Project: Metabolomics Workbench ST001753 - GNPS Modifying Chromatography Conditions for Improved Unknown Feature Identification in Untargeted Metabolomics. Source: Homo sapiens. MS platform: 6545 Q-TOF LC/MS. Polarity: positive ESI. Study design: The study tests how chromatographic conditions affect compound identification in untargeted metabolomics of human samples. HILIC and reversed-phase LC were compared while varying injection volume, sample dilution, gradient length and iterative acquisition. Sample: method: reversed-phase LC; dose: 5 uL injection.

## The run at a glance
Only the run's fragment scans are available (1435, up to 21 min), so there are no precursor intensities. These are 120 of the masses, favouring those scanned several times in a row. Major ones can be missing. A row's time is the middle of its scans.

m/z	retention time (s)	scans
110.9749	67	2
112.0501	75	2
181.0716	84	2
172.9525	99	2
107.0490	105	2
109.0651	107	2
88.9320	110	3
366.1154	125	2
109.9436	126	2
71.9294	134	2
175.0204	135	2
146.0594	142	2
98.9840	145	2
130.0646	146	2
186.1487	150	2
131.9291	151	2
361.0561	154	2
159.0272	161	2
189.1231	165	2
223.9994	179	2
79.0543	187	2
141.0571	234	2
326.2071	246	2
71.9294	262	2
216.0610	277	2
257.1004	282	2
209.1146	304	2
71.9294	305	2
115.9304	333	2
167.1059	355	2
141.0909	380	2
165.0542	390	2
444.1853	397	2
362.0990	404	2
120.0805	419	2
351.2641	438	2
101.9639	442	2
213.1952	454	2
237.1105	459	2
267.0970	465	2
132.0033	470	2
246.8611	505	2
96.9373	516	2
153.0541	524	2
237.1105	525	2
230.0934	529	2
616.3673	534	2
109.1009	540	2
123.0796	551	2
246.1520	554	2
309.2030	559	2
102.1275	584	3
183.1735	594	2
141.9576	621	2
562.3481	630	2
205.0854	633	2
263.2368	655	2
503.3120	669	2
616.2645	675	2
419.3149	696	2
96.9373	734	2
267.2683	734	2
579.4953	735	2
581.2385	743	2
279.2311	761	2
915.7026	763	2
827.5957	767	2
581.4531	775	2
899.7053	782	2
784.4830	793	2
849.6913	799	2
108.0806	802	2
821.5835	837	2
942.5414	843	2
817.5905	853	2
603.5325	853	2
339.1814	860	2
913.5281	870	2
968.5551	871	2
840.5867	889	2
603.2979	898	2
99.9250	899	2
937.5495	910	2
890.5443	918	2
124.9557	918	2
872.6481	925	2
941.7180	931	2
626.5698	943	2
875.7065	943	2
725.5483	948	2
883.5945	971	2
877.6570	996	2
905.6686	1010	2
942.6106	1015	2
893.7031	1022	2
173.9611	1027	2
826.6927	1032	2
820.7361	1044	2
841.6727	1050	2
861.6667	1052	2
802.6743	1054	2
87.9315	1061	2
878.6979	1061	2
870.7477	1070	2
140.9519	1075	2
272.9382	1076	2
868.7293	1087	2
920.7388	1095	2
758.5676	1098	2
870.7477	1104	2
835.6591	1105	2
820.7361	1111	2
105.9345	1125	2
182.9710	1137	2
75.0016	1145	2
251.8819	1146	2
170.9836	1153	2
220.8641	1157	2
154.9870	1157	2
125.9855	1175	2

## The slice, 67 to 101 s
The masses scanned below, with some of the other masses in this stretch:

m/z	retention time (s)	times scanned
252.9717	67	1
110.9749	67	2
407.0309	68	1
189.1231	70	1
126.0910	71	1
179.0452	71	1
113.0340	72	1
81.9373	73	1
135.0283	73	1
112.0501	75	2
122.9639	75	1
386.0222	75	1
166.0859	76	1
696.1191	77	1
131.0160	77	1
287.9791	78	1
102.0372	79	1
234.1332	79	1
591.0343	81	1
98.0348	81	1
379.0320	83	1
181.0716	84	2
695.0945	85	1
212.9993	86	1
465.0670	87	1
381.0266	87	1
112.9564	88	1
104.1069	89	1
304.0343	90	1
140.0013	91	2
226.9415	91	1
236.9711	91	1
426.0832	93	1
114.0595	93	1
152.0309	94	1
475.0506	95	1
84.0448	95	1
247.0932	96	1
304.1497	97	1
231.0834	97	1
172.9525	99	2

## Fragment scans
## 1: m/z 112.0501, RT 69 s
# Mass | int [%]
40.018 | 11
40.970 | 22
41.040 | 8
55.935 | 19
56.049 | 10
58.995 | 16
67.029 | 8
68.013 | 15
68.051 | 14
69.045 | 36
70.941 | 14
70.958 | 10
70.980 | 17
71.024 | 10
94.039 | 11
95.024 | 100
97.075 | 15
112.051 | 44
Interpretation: Ion C4H6N3O+, likely [M+H]+ of C4H5N3O; structure open. Confidence 1.00.
Ranked candidates for C4H5N3O [M+H]+: Cytosine, N=c1ccnc(O)[nH]1 0.32 | not listed 0.68

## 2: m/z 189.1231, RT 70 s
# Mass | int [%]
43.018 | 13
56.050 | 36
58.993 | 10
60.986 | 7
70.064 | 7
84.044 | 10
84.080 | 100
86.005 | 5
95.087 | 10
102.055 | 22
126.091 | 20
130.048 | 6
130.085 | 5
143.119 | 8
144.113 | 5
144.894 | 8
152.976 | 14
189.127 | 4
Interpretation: Ion C8H17N2O3+, likely [M+H]+ of C8H16N2O3; structure open. Confidence 0.90. Class: Carboxylic acids and derivatives.
Ranked candidates for C8H16N2O3 [M+H]+: N-alpha-acetyllysine, CC(=O)NC(CCCCN)C(=O)O 0.32 | not listed 0.68

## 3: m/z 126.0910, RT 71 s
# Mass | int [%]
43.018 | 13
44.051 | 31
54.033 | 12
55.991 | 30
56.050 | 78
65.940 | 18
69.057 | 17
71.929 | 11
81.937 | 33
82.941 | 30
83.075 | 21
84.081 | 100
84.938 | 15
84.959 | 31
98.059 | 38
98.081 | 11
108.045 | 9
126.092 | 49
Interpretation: Neutral losses: C2H4 to 98.059, C2H2O to 84.081. Ion C7H12NO+, likely [M+H]+ of C7H11NO; structure open. Confidence 0.83.

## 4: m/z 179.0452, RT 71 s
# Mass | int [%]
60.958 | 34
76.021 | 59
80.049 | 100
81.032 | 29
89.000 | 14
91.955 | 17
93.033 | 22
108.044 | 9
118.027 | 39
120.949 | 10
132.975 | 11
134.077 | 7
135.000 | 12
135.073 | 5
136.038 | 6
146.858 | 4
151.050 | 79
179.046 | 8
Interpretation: Neutral losses: CO to 151.050. Ion C8H7N2O3+, likely [M+H]+ of C8H6N2O3; structure open. Confidence 0.77.
Ranked candidates for C8H6N2O3 [M+H]+: 5-(2-furanylmethylidene)imidazolidine-2,4-dione, O=C1NC(=O)C(=Cc2ccco2)N1 0.11 | 3-oxo-1,2-dihydroindazole-5-carboxylic acid, O=C(O)c1ccc2[nH][nH]c(=O)c2c1 0.09 | not listed 0.80

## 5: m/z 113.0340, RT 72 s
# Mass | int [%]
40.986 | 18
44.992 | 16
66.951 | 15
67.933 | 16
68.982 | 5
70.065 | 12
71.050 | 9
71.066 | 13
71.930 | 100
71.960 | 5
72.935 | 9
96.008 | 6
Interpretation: By mass alone: 96.008 C4H2NO2+.

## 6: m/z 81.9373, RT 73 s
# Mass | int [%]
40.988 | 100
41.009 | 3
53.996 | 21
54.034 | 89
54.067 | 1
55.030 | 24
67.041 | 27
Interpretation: No confident match or formula.

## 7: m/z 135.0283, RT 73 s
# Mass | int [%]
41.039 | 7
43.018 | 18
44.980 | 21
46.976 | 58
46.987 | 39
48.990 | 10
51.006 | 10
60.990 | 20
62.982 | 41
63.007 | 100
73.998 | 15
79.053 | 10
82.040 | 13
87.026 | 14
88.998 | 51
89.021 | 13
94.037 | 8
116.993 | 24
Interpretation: Best ion formula, uncertain: C4H7O5+. Some main peaks are unassigned, so the spectrum may be mixed.

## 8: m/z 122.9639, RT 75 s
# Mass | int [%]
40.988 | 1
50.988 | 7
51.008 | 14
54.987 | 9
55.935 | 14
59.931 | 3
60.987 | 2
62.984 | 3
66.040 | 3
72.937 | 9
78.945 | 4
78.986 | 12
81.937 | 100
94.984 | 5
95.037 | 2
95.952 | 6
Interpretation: Reads as inorganic or metal-containing ion. Confidence 0.80.

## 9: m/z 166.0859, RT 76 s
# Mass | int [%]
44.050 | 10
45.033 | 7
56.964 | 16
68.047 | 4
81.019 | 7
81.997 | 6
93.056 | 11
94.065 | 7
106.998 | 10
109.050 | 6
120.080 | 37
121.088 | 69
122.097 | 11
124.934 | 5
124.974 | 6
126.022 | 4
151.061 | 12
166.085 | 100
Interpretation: Ion C9H12NO2+, likely [M+H]+ of C9H11NO2; structure open. Confidence 0.94. Class: Pyridines and derivatives.

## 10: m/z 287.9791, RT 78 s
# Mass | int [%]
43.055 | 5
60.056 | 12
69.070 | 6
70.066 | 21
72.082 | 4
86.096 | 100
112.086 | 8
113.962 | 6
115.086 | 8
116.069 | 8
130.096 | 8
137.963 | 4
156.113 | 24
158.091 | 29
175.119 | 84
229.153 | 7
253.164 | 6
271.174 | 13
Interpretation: By mass alone: 86.096 C5H12N+, 70.066 C4H8N+, 69.070 C5H9+. Commonly read as 86.096 (leucine or isoleucine immonium), 70.066 (proline immonium), though other structures fit.

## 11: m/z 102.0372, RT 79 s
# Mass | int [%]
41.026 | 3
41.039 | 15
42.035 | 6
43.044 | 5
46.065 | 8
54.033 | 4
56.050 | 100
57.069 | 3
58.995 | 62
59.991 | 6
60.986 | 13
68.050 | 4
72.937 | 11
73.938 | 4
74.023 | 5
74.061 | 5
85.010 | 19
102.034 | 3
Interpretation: Neutral losses: NH3 to 85.010. Ion C4H8NS+, likely [M+H]+ of C4H7NS; structure open. Confidence 0.84.

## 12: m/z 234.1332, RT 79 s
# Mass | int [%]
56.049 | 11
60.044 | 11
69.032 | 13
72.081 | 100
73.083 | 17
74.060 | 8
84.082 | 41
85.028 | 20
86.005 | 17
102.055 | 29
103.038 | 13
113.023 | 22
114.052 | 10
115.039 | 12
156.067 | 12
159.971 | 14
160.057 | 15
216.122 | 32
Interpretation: Best ion formula, uncertain: C10H20NO5+. Confidence 0.81.

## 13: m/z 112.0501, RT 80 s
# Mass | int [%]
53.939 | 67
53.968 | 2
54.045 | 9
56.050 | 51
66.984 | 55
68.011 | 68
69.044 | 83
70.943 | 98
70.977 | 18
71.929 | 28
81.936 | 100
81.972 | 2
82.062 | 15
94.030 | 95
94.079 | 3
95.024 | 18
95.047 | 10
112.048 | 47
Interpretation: Neutral losses: NH3 to 95.024, HNCO to 69.044. Composition C4H6N3O+; not identified further. This scan alone may not settle the call. Some main peaks are unassigned, so the spectrum may be mixed.

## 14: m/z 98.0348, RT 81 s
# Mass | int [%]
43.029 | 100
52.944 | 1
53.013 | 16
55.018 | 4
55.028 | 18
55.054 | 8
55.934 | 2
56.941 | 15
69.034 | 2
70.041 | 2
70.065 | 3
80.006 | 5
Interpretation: Neutral losses: HNCO to 55.028, CH3NO to 53.013. Ion C3H4N3O+, likely [M+H]+ of C3H3N3O; structure open. Confidence 0.83.

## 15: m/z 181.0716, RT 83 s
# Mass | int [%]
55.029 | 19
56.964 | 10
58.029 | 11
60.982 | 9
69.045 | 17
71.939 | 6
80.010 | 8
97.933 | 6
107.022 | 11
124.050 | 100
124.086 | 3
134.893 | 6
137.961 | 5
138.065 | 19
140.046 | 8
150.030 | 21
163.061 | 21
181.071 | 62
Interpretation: Ion C7H9N4O2+, likely [M+H]+ of C7H8N4O2; structure open. Confidence 0.95.
Ranked candidates for C7H8N4O2 [M+H]+: Theophylline, Cn1c(=O)c2[nH]cnc2n(C)c1=O 0.17 | Cn1c2ncnc-2c(O)n(C)c1=O 0.11 | Theobromine, Cn1cnc2c1c(=O)[nH]c(=O)n2C 0.06 | not listed 0.66

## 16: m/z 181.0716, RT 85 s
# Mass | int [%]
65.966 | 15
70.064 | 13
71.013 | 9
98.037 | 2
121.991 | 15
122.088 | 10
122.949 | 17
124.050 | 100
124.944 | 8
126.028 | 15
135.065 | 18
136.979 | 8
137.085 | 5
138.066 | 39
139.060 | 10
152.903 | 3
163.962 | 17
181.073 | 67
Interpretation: Ion C7H9N4O2+, likely [M+H]+ of C7H8N4O2; structure open. Confidence 0.91.

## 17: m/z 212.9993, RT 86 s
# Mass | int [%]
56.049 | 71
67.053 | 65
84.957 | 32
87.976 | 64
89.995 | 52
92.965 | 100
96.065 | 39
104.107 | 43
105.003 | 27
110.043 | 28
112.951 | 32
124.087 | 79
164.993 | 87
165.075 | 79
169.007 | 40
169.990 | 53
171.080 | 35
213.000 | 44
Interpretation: Not annotated.

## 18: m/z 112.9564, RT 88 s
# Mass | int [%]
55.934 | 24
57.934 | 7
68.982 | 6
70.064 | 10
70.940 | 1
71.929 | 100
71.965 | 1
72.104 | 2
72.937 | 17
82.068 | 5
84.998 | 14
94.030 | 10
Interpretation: Reads as inorganic or metal-containing ion. Confidence 0.80.

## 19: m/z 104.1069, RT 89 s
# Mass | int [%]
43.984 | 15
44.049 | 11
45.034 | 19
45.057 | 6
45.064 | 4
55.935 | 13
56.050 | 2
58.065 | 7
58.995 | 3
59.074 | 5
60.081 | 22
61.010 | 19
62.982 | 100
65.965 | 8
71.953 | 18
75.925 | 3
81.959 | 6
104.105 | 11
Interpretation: Neutral losses: C3H9N to 45.034. Composition C5H14NO+; not identified further. Some main peaks are unassigned, so the spectrum may be mixed.

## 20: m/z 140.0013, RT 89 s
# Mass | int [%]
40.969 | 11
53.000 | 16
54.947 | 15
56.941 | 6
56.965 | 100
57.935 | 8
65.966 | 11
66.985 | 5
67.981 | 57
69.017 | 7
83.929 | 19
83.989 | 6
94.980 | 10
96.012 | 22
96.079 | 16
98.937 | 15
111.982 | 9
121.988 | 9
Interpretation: Neutral losses: CO2 to 96.012, CH3NO to 94.980.

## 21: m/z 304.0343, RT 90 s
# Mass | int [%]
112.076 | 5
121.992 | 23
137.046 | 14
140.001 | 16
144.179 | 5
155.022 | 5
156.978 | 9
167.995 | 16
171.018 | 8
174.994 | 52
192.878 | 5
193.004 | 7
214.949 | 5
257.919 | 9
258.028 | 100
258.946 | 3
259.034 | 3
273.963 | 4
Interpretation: Neutral losses: CH2O2 to 258.028. Formula candidates: C10H11ClN3O6+ 0.08.

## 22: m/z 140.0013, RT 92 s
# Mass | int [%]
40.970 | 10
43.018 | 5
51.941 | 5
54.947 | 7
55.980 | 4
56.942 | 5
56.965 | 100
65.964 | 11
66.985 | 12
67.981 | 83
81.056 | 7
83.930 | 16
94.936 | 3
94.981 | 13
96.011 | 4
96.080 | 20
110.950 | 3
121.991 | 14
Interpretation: Neutral losses: H2O to 121.991. Best ion formula, uncertain: C2H6NO4S+. Some main peaks are unassigned, so the spectrum may be mixed.

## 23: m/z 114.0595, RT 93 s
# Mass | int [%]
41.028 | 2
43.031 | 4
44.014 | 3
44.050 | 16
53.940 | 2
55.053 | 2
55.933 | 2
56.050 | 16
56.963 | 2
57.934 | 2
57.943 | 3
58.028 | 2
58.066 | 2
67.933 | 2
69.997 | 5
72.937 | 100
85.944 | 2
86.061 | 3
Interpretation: No confident match or formula.

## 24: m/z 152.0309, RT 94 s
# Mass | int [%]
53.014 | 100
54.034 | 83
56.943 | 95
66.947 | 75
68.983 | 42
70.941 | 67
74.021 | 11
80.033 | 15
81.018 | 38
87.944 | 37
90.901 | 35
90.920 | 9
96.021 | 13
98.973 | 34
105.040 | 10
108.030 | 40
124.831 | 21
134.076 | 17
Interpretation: By mass alone: 54.034 C3H4N+.

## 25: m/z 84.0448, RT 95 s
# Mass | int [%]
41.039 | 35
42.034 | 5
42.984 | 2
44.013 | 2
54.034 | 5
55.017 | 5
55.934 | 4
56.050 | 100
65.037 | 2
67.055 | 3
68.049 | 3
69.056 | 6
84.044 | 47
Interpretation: Composition C4H6NO+; not identified further. Confidence 1.00.

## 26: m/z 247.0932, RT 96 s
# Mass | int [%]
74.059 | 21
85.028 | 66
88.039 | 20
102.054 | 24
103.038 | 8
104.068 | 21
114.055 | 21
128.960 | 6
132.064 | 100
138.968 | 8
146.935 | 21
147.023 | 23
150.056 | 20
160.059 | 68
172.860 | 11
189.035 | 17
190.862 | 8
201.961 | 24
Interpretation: Composition C9H15N2O6+; not identified further.

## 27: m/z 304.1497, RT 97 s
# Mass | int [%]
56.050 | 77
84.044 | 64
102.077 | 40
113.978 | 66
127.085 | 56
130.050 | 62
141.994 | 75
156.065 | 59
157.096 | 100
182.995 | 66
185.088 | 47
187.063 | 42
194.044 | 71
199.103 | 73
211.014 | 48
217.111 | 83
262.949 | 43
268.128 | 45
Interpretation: Neutral losses: 2 H2O to 268.128. Best ion formula, uncertain: C12H22N3O6+. The call may need more than this one scan.

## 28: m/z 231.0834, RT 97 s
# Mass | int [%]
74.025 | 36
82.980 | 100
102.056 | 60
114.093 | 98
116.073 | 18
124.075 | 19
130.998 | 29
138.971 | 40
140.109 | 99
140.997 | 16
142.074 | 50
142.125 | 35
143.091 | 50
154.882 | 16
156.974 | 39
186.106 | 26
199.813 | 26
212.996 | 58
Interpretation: By mass alone: 143.091 C5H11N4O+.

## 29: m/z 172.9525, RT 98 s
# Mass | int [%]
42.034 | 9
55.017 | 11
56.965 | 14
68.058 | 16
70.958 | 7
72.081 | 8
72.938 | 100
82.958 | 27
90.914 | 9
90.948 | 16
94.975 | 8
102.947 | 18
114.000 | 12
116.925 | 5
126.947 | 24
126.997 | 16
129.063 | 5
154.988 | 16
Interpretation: Neutral losses: CH2O2 to 126.947.

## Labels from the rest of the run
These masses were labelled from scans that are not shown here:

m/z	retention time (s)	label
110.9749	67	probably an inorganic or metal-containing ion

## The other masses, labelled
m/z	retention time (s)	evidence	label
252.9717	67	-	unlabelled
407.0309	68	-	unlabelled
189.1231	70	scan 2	probably C8H16N2O3 [M+H]+
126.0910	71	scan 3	probably C7H11NO [M+H]+
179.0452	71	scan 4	probably C8H6N2O3 [M+H]+
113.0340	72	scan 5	unlabelled
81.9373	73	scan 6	unlabelled
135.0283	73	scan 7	tentatively C4H7O5+ (the spectrum may be mixed)
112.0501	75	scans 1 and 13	probably C4H5N3O [M+H]+
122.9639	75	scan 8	probably an inorganic or metal-containing ion
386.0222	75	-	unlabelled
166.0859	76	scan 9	probably C9H11NO2 [M+H]+
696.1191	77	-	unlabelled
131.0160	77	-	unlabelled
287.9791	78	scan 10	unlabelled
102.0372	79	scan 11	probably C4H7NS [M+H]+
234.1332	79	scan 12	tentatively C10H20NO5+
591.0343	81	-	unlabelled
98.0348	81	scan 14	probably C3H3N3O [M+H]+
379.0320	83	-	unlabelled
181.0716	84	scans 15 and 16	probably C7H8N4O2 [M+H]+
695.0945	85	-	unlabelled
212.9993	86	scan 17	unlabelled
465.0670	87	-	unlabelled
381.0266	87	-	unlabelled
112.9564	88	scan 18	probably an inorganic or metal-containing ion
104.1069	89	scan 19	probably C5H14NO+ (the spectrum may be mixed)
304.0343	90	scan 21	unlabelled
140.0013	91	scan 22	tentatively C2H6NO4S+ (the spectrum may be mixed)
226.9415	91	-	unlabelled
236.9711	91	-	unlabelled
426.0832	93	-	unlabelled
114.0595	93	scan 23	unlabelled
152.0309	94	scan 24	unlabelled
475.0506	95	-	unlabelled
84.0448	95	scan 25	C4H6NO+
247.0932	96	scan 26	probably C9H15N2O6+
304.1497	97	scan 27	tentatively C12H22N3O6+
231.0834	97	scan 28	unlabelled
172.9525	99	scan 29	unlabelled